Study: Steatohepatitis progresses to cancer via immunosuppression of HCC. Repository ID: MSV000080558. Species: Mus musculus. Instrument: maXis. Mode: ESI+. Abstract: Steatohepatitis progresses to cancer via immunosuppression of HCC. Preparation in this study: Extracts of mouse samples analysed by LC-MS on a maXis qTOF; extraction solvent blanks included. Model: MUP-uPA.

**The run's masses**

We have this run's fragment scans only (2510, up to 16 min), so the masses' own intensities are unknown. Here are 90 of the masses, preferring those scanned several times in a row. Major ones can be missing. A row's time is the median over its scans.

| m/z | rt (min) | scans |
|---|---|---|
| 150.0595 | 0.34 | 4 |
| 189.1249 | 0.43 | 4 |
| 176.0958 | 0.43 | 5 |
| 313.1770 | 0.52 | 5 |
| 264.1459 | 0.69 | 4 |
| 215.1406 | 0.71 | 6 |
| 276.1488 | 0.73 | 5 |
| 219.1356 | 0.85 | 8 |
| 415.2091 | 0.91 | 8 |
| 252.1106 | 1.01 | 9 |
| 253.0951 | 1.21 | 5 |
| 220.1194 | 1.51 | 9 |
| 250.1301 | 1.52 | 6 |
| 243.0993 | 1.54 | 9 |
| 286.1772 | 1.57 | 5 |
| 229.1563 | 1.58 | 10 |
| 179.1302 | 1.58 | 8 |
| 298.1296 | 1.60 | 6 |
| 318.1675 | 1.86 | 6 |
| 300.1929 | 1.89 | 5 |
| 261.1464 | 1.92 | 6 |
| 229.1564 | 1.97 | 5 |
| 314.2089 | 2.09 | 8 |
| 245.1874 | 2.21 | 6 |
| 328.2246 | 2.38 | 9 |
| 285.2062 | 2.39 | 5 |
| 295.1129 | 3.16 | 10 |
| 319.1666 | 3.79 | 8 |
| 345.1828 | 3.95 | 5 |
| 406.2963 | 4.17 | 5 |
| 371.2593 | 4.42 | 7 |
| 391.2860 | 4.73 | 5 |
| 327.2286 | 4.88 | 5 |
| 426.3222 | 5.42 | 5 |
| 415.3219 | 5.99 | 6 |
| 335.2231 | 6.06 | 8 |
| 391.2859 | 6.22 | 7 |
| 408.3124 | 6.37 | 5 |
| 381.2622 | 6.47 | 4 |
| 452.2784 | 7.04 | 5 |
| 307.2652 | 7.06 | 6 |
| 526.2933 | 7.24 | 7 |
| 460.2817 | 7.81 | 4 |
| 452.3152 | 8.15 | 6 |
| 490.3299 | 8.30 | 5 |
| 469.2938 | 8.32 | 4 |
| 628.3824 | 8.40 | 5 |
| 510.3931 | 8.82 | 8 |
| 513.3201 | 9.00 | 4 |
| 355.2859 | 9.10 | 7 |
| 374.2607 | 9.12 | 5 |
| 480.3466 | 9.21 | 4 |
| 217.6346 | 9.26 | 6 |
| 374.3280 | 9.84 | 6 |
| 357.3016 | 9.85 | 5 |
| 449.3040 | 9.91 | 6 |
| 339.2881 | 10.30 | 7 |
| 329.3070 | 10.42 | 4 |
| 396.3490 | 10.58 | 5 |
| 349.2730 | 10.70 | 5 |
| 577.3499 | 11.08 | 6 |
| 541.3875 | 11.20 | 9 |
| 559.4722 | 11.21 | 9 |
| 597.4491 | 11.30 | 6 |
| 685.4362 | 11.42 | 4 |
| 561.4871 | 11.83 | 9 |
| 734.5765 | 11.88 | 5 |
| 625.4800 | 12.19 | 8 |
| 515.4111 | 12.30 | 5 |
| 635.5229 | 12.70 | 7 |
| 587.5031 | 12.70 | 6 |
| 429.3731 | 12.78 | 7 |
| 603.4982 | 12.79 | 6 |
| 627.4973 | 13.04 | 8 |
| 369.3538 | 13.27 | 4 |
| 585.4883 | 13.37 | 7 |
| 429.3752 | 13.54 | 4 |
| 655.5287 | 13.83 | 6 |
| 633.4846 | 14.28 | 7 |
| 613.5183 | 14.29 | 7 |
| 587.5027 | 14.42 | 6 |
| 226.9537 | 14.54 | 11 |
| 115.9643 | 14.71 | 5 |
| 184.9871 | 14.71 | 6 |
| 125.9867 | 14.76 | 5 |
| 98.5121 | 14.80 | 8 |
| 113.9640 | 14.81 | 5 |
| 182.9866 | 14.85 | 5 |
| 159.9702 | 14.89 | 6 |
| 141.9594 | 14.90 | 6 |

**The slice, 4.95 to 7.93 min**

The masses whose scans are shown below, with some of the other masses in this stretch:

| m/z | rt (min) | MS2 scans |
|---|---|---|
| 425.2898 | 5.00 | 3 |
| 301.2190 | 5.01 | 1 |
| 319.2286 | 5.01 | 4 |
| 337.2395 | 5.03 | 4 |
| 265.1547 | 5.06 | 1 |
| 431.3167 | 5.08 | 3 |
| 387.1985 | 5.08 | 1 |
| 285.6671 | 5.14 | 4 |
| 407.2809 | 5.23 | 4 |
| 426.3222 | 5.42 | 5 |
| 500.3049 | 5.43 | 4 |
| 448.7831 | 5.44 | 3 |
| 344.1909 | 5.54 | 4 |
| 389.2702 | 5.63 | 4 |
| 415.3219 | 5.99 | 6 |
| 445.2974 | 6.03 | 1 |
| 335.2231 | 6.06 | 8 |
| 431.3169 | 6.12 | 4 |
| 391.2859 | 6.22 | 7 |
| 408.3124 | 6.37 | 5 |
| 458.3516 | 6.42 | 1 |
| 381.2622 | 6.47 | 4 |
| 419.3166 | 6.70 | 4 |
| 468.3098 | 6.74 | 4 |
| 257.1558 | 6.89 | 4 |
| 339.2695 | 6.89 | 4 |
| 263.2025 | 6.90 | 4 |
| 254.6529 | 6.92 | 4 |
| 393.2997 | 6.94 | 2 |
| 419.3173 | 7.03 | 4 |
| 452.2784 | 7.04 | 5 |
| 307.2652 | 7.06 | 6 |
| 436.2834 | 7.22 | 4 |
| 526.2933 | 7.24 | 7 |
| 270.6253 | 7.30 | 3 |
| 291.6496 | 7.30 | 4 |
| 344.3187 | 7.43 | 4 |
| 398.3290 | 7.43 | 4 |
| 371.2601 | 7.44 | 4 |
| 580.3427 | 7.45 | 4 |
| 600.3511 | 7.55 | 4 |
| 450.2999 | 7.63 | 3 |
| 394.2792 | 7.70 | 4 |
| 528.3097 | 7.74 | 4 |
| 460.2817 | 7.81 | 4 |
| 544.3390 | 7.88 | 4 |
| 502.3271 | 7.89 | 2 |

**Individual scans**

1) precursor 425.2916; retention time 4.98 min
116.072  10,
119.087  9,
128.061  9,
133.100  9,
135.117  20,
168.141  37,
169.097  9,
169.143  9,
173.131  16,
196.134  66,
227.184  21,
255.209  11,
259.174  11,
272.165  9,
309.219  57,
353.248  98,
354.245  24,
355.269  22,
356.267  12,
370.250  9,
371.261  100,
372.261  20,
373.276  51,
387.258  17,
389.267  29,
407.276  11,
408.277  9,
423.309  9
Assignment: Ion formula C24H41O6+; adduct and structure open.

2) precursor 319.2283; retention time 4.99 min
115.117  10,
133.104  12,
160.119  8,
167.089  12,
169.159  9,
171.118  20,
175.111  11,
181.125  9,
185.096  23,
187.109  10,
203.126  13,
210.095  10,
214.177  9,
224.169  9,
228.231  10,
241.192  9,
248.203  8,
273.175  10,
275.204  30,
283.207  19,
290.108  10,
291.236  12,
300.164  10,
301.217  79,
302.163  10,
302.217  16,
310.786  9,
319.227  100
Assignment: Ion formula C20H31O3+; adduct and structure open.

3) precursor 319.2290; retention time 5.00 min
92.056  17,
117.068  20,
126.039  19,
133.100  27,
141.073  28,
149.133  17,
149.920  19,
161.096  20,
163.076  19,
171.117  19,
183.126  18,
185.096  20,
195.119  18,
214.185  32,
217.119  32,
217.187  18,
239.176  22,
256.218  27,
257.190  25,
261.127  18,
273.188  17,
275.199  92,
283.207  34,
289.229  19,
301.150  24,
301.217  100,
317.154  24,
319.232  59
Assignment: Losses from the precursor: H2O to 301.217, 2 H2O to 283.207, C2H6O to 273.188.

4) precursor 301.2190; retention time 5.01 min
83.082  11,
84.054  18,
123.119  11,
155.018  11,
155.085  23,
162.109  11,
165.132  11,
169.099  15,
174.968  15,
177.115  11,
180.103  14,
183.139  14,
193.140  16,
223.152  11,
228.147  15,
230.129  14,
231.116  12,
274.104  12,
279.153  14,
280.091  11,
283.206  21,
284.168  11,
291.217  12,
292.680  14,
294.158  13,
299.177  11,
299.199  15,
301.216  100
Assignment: Tentative composition C20H29O2+. Possibly formed in the source. Much of the strong signal is not assigned to this ion.

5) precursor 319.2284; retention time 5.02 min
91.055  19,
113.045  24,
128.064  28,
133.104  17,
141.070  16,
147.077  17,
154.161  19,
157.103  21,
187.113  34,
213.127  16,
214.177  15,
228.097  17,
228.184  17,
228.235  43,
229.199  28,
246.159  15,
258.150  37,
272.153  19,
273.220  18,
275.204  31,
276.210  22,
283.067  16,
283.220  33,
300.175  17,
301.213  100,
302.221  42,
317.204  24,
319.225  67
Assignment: Tentative composition C20H31O3+. Much of the strong signal is not assigned to this ion.

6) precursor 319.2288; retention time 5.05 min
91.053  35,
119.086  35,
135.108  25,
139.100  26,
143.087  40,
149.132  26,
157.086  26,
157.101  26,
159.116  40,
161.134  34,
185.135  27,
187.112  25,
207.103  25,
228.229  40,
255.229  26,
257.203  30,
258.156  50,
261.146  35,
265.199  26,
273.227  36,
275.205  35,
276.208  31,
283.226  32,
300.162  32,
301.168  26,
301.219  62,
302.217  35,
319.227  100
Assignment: Tentative composition C20H31O3+.

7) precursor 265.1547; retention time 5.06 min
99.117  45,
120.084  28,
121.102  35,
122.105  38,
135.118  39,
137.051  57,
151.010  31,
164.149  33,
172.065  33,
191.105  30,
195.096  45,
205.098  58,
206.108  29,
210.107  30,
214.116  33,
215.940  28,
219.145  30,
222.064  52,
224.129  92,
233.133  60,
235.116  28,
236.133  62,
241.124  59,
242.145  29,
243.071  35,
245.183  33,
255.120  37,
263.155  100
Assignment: Low-mass fragments fit 135.118 C10H15+, 121.102 C9H13+, 99.117 C7H15+.

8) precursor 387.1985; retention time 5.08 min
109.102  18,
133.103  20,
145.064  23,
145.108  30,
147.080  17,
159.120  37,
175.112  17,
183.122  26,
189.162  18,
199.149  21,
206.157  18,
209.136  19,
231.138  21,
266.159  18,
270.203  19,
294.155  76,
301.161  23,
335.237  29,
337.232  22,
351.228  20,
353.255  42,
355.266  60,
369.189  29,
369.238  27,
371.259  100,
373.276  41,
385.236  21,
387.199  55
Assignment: Losses from the precursor: H2O to 369.189.

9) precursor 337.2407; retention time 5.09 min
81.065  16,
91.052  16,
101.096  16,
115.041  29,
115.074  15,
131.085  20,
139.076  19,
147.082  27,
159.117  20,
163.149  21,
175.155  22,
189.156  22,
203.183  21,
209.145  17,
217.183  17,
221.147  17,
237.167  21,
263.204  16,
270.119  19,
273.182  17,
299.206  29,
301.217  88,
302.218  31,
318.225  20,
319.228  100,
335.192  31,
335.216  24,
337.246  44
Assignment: Tentative composition C20H33O4+.

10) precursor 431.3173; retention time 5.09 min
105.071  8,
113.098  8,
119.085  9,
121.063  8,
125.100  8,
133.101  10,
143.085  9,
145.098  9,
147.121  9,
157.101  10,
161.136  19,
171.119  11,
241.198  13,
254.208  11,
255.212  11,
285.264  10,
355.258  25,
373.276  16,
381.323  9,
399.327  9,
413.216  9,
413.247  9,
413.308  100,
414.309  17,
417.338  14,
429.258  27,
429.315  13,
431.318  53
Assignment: Tentative composition C27H43O4+.
Fragment ions:
- 431.318: C27H43O4+ (precursor)
- 413.308: C27H41O3+ loss of H2O
- 373.276: C24H37O3+ loss of C3H6O
- 255.212: C19H27+
- 241.198: C18H25+
- 171.119: C13H15+
- 157.101: C12H13+
- 143.085: C11H11+
- 133.101: C10H13+
- 119.085: C9H11+
- 113.098: C7H13O+
- 105.071: C8H9+

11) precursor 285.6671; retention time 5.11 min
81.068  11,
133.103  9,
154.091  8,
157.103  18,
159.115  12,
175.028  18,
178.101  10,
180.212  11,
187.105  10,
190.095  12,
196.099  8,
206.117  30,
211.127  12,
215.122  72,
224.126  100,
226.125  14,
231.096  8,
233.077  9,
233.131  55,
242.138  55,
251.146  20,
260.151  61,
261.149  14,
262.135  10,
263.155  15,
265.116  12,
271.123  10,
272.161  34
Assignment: No annotation.

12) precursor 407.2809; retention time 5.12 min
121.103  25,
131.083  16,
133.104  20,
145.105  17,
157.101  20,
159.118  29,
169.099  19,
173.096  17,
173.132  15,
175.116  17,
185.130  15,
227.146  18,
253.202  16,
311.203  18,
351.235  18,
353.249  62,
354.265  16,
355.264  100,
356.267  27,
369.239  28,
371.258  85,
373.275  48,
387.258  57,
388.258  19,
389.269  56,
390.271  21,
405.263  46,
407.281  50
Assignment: Ion formula C24H39O5+; adduct and structure open.

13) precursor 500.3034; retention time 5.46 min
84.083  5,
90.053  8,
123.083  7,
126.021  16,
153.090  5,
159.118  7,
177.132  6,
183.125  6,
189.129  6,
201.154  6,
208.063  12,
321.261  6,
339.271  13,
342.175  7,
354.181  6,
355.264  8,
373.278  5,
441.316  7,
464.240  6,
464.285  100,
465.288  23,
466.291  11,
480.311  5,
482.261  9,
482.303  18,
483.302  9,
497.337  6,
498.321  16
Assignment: Tentatively Taurodeoxycholic acid, CC(CCC(=O)NCCS(=O)(=O)O)C1CCC2C3CCC4CC(O)CCC4(C)C3CC(O)C12C or a related isomer (C26H45NO6S, [M+H]+). Class: Steroids and steroid derivatives.
Structure candidates for C26H45NO6S [M+H]+, most likely first:
- Taurodeoxycholic acid, CC(CCC(=O)NCCS(=O)(=O)O)C1CCC2C3CCC4CC(O)CCC4(C)C3CC(O)C12C: 0.24
- Taurochenodeoxycholic acid, CC(CCC(=O)NCCS(=O)(=O)O)C1CCC2C3C(O)CC4CC(O)CCC4(C)C3CCC12C: 0.06
- CC(CCC(=O)NCCS(=O)(=O)O)C1CCC2C1C(C)CC1C2C(O)CC2CC(O)CCC21C: 0.05
- CC(CCC(=O)NCCS(=O)(=O)O)C1CCC2C3C(O)CC4C(O)CCCC4(C)C3CCC12C: 0.05
- other: 0.60
Fragment ions:
- 464.285: C26H42NO4S+ loss of 2 H2O
- 355.264: C24H35O2+
- 342.175: C17H28NO4S+
- 189.129: C13H17O+
- 177.132: C9H21OS+
- 159.118: C12H15+
- 153.090: C9H13O2+
- 126.021: C5H4NO3+
- 84.083: C5H10N+

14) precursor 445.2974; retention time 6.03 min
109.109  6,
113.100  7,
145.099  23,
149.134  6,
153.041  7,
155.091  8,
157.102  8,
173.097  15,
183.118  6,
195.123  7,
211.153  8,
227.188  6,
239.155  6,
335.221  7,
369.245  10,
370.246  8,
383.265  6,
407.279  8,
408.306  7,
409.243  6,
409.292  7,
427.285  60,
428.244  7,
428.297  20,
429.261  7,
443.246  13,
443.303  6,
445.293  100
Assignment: Tentative composition C27H41O5+. This scan alone may not settle the call.
Fragment ions:
- 445.293: C27H41O5+ (precursor)
- 429.261: C26H37O5+ loss of CH4
- 427.285: C27H39O4+ loss of H2O
- 407.279: C24H39O5+ loss of C3H2
- 369.245: C24H33O3+ loss of C3H8O2
- 335.221: C20H31O4+
- 195.123: C8H19O5+
- 183.118: C14H15+
- 173.097: C12H13O+
- 157.102: C12H13+
- 149.134: C11H17+

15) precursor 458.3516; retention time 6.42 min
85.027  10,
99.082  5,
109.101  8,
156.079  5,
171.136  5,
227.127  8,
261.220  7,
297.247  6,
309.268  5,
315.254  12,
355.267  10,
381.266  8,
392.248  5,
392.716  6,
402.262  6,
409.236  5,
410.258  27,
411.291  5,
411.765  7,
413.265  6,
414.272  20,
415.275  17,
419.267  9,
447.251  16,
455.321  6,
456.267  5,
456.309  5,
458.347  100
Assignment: Tentative composition C25H48NO6+. This scan alone may not settle the call.

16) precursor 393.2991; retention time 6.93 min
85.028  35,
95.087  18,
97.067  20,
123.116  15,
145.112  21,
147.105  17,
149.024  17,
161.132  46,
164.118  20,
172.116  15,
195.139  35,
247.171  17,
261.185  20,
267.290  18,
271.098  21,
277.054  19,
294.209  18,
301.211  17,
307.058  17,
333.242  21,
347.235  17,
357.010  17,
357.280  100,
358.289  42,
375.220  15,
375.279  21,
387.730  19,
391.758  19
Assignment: Tentative composition C24H41O4+.

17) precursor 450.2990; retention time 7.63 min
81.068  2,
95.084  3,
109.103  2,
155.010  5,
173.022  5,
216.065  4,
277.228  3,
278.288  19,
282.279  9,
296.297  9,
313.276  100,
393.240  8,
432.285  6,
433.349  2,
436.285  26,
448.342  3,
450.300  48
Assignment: Tentative composition C22H45NO6P+.
Fragment ions:
- 450.300: C22H45NO6P+ (precursor)
- 436.285: C21H43NO6P+ loss of CH2
- 432.285: C22H43NO5P+ loss of H2O
- 393.240: C19H38O6P+ loss of C3H7N
- 313.276: C19H37O3+
- 296.297: C19H38NO+
- 282.279: C18H36NO+
- 278.288: C19H36N+
- 173.022: C3H10O6P+
- 155.010: C3H8O5P+

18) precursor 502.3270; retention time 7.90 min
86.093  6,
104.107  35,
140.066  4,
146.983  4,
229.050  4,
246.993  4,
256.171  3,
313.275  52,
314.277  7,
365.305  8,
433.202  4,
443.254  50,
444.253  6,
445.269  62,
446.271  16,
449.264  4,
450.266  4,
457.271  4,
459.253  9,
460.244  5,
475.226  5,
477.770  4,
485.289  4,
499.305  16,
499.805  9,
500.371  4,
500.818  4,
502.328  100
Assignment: Tentatively the lipid LPC O-16:1 (C24H50NO6P, [M+Na]+). This scan alone may not settle the call.
Fragment ions:
- 502.328: C24H50NNaO6P+ (precursor)
- 457.271: C22H43NaO6P+ loss of C2H7N
- 445.269: C21H43NaO6P+ loss of C3H7N
- 444.253: C20H40NNaO6P+ loss of C4H10
- 443.254: C21H41NaO6P+ loss of C3H9N
- 313.275: C19H37O3+
- 256.171: C17H22NO+
- 146.983: C2H5NaO4P+
- 104.107: C5H14NO+

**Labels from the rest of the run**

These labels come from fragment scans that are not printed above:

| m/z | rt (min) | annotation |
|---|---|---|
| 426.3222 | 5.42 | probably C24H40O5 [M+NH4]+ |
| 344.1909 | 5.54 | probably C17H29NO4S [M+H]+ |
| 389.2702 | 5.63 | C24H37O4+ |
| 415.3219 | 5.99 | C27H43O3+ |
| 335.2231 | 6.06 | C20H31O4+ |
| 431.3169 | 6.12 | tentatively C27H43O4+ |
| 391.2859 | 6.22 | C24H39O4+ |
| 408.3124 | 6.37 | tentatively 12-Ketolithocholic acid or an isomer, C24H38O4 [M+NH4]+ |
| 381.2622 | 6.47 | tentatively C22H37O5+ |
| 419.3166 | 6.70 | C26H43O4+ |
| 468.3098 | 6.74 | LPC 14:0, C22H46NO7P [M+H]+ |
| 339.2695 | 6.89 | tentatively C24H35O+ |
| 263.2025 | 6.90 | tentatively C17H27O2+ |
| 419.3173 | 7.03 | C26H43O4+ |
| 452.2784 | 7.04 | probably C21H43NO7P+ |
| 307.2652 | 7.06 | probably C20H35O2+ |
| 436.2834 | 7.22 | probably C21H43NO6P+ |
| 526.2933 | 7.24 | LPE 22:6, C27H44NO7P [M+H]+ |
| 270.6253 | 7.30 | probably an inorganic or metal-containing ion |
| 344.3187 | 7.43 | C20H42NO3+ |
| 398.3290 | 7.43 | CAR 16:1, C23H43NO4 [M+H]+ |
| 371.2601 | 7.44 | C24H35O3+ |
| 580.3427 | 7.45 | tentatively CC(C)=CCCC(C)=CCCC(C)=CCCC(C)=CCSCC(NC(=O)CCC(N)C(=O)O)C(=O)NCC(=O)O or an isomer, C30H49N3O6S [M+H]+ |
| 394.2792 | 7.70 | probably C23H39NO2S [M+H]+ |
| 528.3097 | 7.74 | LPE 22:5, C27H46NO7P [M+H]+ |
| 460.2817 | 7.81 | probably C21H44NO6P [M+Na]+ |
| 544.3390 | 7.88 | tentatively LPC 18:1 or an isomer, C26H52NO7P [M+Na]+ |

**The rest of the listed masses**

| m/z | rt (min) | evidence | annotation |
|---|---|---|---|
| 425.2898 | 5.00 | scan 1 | probably C24H41O6+ |
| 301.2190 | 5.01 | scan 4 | tentatively C20H29O2+ (the spectrum may be mixed) |
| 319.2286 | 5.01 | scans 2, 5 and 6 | probably C20H31O3+ |
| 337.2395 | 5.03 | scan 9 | tentatively C20H33O4+ |
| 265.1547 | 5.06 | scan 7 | unassigned |
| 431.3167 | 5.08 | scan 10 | tentatively C27H43O4+ |
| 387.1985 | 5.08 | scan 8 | unassigned |
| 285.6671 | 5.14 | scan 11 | unassigned |
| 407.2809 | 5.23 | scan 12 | probably C24H39O5+ |
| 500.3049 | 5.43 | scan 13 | tentatively Taurodeoxycholic acid or an isomer, C26H45NO6S [M+H]+ |
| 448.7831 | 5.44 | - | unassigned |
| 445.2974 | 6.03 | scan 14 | tentatively C27H41O5+ |
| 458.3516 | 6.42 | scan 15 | tentatively C25H48NO6+ |
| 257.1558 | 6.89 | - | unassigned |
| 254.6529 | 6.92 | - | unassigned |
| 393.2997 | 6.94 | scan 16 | tentatively C24H41O4+ |
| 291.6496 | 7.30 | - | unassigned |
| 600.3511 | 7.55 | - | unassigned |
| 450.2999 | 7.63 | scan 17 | tentatively C22H45NO6P+ |
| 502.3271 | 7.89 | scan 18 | tentatively LPC O-16:1, C24H50NO6P [M+Na]+ |